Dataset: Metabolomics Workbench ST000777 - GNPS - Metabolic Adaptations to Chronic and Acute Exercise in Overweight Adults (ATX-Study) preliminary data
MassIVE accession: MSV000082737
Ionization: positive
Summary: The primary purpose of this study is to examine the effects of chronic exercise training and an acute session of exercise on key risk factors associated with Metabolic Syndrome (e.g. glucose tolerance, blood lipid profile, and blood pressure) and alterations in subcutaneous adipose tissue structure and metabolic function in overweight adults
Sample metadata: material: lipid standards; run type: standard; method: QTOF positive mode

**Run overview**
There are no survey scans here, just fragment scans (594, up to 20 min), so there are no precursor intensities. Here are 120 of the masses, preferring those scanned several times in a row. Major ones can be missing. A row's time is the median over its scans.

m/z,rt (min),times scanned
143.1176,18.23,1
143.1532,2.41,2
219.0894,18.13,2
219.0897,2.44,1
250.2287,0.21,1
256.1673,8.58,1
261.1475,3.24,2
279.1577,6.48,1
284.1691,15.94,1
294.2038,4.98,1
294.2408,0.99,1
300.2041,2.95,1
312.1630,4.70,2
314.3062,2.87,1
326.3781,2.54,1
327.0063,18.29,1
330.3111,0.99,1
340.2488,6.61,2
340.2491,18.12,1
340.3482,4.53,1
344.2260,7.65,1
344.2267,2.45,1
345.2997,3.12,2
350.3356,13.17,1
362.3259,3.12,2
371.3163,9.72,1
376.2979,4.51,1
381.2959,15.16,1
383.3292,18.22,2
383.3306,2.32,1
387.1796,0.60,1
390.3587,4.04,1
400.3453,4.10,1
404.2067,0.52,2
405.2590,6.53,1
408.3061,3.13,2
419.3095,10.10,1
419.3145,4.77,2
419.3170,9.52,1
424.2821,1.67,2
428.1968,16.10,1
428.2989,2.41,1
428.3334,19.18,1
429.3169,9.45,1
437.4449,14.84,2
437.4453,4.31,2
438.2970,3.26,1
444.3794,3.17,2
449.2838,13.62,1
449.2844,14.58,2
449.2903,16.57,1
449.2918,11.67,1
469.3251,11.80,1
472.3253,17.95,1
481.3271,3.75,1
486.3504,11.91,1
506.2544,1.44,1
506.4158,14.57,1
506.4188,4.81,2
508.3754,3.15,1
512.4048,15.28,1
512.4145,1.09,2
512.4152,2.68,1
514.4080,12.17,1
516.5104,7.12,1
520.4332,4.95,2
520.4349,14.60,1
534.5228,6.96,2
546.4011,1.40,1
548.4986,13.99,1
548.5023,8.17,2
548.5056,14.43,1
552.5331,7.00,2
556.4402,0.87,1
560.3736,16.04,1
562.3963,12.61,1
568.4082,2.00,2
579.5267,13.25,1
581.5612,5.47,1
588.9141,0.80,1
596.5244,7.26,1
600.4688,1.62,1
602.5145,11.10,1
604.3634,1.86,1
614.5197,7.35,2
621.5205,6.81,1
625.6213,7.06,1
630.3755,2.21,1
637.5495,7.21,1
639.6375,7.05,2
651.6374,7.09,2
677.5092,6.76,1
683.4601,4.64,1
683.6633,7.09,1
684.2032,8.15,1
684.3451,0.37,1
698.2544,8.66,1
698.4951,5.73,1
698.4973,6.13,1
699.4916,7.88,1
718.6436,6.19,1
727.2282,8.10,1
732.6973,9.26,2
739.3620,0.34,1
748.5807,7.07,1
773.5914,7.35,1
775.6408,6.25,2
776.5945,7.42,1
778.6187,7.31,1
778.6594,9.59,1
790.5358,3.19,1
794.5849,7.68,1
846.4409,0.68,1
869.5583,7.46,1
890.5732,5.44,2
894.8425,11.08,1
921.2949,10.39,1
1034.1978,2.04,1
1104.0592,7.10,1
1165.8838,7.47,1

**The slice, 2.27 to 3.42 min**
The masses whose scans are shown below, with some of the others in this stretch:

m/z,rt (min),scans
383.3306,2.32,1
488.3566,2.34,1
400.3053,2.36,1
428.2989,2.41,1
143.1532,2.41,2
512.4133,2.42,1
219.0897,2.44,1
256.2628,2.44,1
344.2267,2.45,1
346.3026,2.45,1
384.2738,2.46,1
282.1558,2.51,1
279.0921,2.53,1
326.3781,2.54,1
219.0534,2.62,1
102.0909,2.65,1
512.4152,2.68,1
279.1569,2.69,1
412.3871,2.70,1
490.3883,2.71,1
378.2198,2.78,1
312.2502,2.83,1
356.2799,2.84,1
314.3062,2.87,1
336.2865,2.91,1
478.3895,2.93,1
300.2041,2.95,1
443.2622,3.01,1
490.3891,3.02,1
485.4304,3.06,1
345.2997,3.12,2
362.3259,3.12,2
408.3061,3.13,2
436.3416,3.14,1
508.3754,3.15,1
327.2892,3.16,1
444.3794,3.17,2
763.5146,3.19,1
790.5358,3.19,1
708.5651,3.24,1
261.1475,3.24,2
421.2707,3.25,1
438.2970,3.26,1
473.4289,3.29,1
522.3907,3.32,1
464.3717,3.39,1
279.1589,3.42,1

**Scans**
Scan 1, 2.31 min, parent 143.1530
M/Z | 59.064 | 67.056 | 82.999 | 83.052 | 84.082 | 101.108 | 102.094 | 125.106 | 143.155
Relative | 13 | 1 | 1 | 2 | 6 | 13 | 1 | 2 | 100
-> Likely formula C8H18N2 ([M+H]+, ion C8H19N2+). Class: Organonitrogen compounds.
Annotated peaks:
- 84.082 = C5H10N+ (loss of C3H9N)
- 101.108 = C5H13N2+ (loss of C3H6)
- 143.155 = C8H19N2+ (precursor)
Structure candidates for C8H18N2 [M+H]+, most likely first:
- N,N'-di(propan-2-yl)ethene-1,2-diamine, CC(C)NC=CNC(C)C 6%
- N,N'-di(propan-2-yl)ethanimidamide, CC(=NC(C)C)NC(C)C 6%
- none of these 88%

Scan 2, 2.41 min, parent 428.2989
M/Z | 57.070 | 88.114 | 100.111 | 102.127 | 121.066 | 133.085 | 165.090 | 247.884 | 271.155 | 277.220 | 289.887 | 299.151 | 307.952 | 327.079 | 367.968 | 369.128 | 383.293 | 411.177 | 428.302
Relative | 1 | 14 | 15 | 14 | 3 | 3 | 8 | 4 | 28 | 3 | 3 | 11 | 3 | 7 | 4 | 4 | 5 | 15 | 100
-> By mass alone: 121.066 C8H9O+, 102.127 C6H16N+, 100.111 C6H14N+. No confident formula. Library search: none.

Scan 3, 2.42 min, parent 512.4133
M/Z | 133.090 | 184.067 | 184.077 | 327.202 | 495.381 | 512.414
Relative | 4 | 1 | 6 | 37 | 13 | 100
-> Likely formula C26H54O8 ([M+NH4]+, ion C26H58NO8+). Class: Organooxygen compounds. This scan alone may not settle the call.
Annotated peaks:
- 327.202 = C14H31O8+ (loss of C12H27N)
- 512.414 = C26H58NO8+ (precursor)
Structure candidates for C26H54O8 [M+NH4]+, most likely first:
- Dodecylheptaglycol, CCCCCCCCCCCCOCCOCCOCCOCCOCCOCCOCCO 32%
- none of these 68%

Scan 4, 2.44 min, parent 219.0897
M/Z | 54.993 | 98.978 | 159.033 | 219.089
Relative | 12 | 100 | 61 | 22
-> Likely metal adduct ion.

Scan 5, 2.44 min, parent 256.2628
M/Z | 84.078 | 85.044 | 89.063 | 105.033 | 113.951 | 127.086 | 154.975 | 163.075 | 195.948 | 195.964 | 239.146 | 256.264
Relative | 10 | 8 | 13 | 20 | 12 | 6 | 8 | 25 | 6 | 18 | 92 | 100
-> Ion formula probably C16H34NO+. The call may need more than this one scan. Much of the strong signal is not assigned to this ion.

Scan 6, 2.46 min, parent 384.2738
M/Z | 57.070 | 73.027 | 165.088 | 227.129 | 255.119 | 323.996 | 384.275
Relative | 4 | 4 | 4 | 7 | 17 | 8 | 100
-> The ion is C21H38NO5+. This scan alone may not settle the call.

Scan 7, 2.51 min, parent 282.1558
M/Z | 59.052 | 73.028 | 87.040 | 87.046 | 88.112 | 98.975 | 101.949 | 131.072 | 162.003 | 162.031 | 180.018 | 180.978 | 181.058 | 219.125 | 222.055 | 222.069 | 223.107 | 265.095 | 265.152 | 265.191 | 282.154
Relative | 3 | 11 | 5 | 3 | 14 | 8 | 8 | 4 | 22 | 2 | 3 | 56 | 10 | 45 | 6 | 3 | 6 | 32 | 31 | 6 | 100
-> By mass alone: 88.112 C5H14N+, 73.028 C3H5O2+. No confident formula. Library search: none.

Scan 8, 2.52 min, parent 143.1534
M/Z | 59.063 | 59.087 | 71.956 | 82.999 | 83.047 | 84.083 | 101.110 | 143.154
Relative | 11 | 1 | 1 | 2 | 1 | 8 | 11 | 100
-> Ion formula probably C8H19N2+. This scan alone may not settle the call.

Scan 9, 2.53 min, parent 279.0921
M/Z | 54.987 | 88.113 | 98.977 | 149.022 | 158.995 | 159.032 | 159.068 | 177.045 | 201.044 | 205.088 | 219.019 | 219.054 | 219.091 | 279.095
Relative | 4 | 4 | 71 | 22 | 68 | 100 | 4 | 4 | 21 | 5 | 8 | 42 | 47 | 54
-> Likely metal adduct ion.

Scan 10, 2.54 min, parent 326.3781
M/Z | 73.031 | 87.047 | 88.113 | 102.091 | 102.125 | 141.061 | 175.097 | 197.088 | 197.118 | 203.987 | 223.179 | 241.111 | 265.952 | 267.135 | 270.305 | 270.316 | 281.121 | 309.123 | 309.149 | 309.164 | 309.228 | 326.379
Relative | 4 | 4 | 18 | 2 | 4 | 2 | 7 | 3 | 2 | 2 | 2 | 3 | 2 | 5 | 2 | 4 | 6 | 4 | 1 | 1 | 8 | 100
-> Ion formula probably C22H48N+.

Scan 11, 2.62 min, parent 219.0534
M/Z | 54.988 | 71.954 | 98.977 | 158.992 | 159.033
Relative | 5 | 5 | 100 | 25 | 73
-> Likely metal adduct ion.

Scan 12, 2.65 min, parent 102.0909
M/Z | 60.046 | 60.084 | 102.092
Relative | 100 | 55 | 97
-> Ion formula probably C5H12NO+.

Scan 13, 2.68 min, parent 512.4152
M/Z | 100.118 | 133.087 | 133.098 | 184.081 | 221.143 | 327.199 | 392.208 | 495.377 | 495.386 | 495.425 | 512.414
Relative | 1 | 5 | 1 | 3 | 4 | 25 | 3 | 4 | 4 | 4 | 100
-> Likely formula C26H54O8 ([M+NH4]+, ion C26H58NO8+). Class: Organooxygen compounds. This scan alone may not settle the call.
Annotated peaks:
- 133.087 = C6H13O3+
- 184.081 = C5H14NO6+
- 327.199 = C14H31O8+ (loss of C12H27N)
- 495.386 = C26H55O8+ (loss of NH3)
- 512.414 = C26H58NO8+ (precursor)
Structure candidates for C26H54O8 [M+NH4]+, most likely first:
- Dodecylheptaglycol, CCCCCCCCCCCCOCCOCCOCCOCCOCCOCCOCCO 14%
- CCCCCCCCCCC(C)OCCOCCOCCOCCOCCOCCOCCO (in silico) 6%
- CCCCCCCC(CCCC)OCCOCCOCCOCCOCCOCCOCCO 5%
- none of these 75%

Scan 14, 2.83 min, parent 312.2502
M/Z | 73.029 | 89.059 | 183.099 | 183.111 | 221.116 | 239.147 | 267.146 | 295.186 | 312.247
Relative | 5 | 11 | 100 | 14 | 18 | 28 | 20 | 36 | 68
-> By mass alone: 89.059 C4H9O2+, 73.029 C3H5O2+. No confident formula. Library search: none.

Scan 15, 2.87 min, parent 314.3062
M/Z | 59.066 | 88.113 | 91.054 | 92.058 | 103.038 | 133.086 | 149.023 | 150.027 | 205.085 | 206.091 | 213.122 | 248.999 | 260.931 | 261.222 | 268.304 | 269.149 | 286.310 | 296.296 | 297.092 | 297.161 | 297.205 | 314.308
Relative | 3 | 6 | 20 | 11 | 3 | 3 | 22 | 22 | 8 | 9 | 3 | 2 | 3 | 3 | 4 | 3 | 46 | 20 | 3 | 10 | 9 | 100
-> Likely formula C19H39NO2 ([M+H]+, ion C19H40NO2+).
Annotated peaks:
- 88.113 = C5H14N+
- 91.054 = C7H7+
- 286.310 = C18H40NO+ (loss of CO)
- 296.296 = C19H38NO+ (loss of H2O)
- 314.308 = C19H40NO2+ (precursor)
Structure candidates for C19H39NO2 [M+H]+, most likely first:
- N-(1-hydroxyoctadecan-2-yl)formamide, CCCCCCCCCCCCCCCCC(CO)NC=O 15%
- none of these 85%

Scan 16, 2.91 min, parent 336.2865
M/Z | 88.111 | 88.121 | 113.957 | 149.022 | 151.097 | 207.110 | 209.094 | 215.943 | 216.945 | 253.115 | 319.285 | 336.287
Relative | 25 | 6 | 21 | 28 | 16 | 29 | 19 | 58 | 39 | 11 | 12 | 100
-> Comes out with scan 15, and together they fit one molecule, C19H39NO2, as [M+H]+ there and [M+Na]+ here. That would make the ion C19H39NNaO2+.

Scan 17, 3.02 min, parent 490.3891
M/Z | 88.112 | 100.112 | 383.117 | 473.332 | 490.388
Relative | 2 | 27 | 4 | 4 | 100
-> Ion formula probably C30H52NO4+. This scan alone may not settle the call.
Annotated peaks:
- 88.112 = C5H14N+
- 100.112 = C6H14N+
- 490.388 = C30H52NO4+ (precursor)
Structure candidates for C30H51NO4 [M+H]+, most likely first:
- CC1CCCN(C(=O)CCC(C)C2CCC3C4C(O)CC5CC(O)CCC5(C)C4CC(O)C23C)C1 18%
- CC(CCC(=O)NC1CCCCC1)C1CCC2C3C(O)CC4CC(O)CCC4(C)C3CC(O)C12C 4%
- CCOC(=O)C1CCC2C3CCC4CC(O)C(OCC)CC4(C)C3C(NC3CCCCC3)CC12C 3%
- none of these 75%

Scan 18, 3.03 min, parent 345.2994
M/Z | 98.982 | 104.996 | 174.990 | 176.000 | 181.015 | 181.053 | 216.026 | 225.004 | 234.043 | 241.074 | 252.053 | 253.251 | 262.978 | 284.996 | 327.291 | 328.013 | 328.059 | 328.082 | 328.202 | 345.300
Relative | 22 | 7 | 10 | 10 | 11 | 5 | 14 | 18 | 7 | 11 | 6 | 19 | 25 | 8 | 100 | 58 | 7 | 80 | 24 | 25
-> Tentatively the lipid MG 17:0 (C20H40O4, [M+H]+). Much of the strong signal is not assigned to this ion.

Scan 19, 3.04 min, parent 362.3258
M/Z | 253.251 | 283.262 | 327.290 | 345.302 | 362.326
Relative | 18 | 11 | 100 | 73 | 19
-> Comes out with scan 18, and together they fit one molecule, C20H40O4, as [M+H]+ there and [M+NH4]+ here. Probably MG 17:0, C20H40O4, as [M+NH4]+.
Annotated peaks:
- 253.251 = C17H33O+
- 283.262 = C18H35O2+
- 327.290 = C20H39O3+ (loss of H2O + NH3)
- 345.302 = C20H41O4+ (loss of NH3)
- 362.326 = C20H44NO4+ (precursor)

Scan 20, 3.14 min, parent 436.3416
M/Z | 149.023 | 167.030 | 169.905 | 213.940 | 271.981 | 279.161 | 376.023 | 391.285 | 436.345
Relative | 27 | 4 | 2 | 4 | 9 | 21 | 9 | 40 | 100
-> Likely formula C26H42O4 ([M+NH4]+, ion C26H46NO4+). Class: Benzene and substituted derivatives.
Annotated peaks:
- 149.023 = C8H5O3+
- 279.161 = C16H23O4+ (loss of C10H23N)
- 391.285 = C24H39O4+ (loss of C2H7N)
- 436.345 = C26H46NO4+ (precursor)

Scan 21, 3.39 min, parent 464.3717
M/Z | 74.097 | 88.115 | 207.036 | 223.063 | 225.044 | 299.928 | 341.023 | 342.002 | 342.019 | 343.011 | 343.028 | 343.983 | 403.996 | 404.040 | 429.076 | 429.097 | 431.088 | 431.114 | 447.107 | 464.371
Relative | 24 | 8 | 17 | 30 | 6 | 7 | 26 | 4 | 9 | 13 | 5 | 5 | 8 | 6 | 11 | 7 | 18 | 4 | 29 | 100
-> Likely siloxane background ion. This scan alone may not settle the call.

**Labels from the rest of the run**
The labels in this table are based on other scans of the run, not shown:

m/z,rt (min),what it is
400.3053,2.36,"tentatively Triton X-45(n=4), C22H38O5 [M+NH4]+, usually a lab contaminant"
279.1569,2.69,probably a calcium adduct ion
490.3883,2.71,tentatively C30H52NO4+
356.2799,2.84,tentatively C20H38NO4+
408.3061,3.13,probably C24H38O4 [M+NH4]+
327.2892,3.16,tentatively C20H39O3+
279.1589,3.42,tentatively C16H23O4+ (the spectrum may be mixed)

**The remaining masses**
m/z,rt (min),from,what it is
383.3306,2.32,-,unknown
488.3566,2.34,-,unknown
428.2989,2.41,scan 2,unknown
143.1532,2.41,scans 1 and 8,probably C8H18N2 [M+H]+
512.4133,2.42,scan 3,probably C26H54O8 [M+NH4]+
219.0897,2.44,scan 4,probably a metal adduct ion
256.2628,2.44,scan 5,tentatively C16H34NO+ (the spectrum may be mixed)
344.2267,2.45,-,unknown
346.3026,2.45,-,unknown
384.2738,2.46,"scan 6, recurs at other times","probably C21H38NO5+ (perhaps background, or a peak's tail)"
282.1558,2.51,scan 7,unknown
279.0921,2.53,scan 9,probably a metal adduct ion
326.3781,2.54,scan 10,tentatively C22H48N+
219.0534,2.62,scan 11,probably a metal adduct ion
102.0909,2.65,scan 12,tentatively C5H12NO+
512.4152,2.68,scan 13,probably C26H54O8 [M+NH4]+
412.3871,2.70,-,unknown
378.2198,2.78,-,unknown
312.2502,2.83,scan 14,unknown
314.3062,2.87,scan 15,probably C19H39NO2 [M+H]+
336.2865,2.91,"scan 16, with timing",probably [M+Na]+ of the molecule that gives 314.3062 (C19H39NO2)
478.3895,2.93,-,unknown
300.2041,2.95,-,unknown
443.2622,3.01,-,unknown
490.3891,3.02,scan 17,tentatively C30H52NO4+
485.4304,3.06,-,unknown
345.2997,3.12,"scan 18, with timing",probably [M+H]+ of the molecule that gives 362.3259 (likely MG 17:0)
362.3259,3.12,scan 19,"likely MG 17:0, C20H40O4 [M+NH4]+"
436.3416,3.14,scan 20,probably C26H42O4 [M+NH4]+
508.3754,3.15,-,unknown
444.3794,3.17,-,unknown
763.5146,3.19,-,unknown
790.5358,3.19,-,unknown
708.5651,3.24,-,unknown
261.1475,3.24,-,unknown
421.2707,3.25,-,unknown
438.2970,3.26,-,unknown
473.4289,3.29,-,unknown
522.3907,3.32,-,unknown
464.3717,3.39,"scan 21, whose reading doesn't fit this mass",unknown

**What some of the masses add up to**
- At 2.87 min, 2 masses probably come from one molecule, C19H39NO2: 314.3062 [M+H]+ and 336.2865 [M+Na]+.
- At 3.12 min, 2 masses probably come from one molecule, likely MG 17:0 (C20H40O4): 362.3259 [M+NH4]+ and 345.2997 [M+H]+.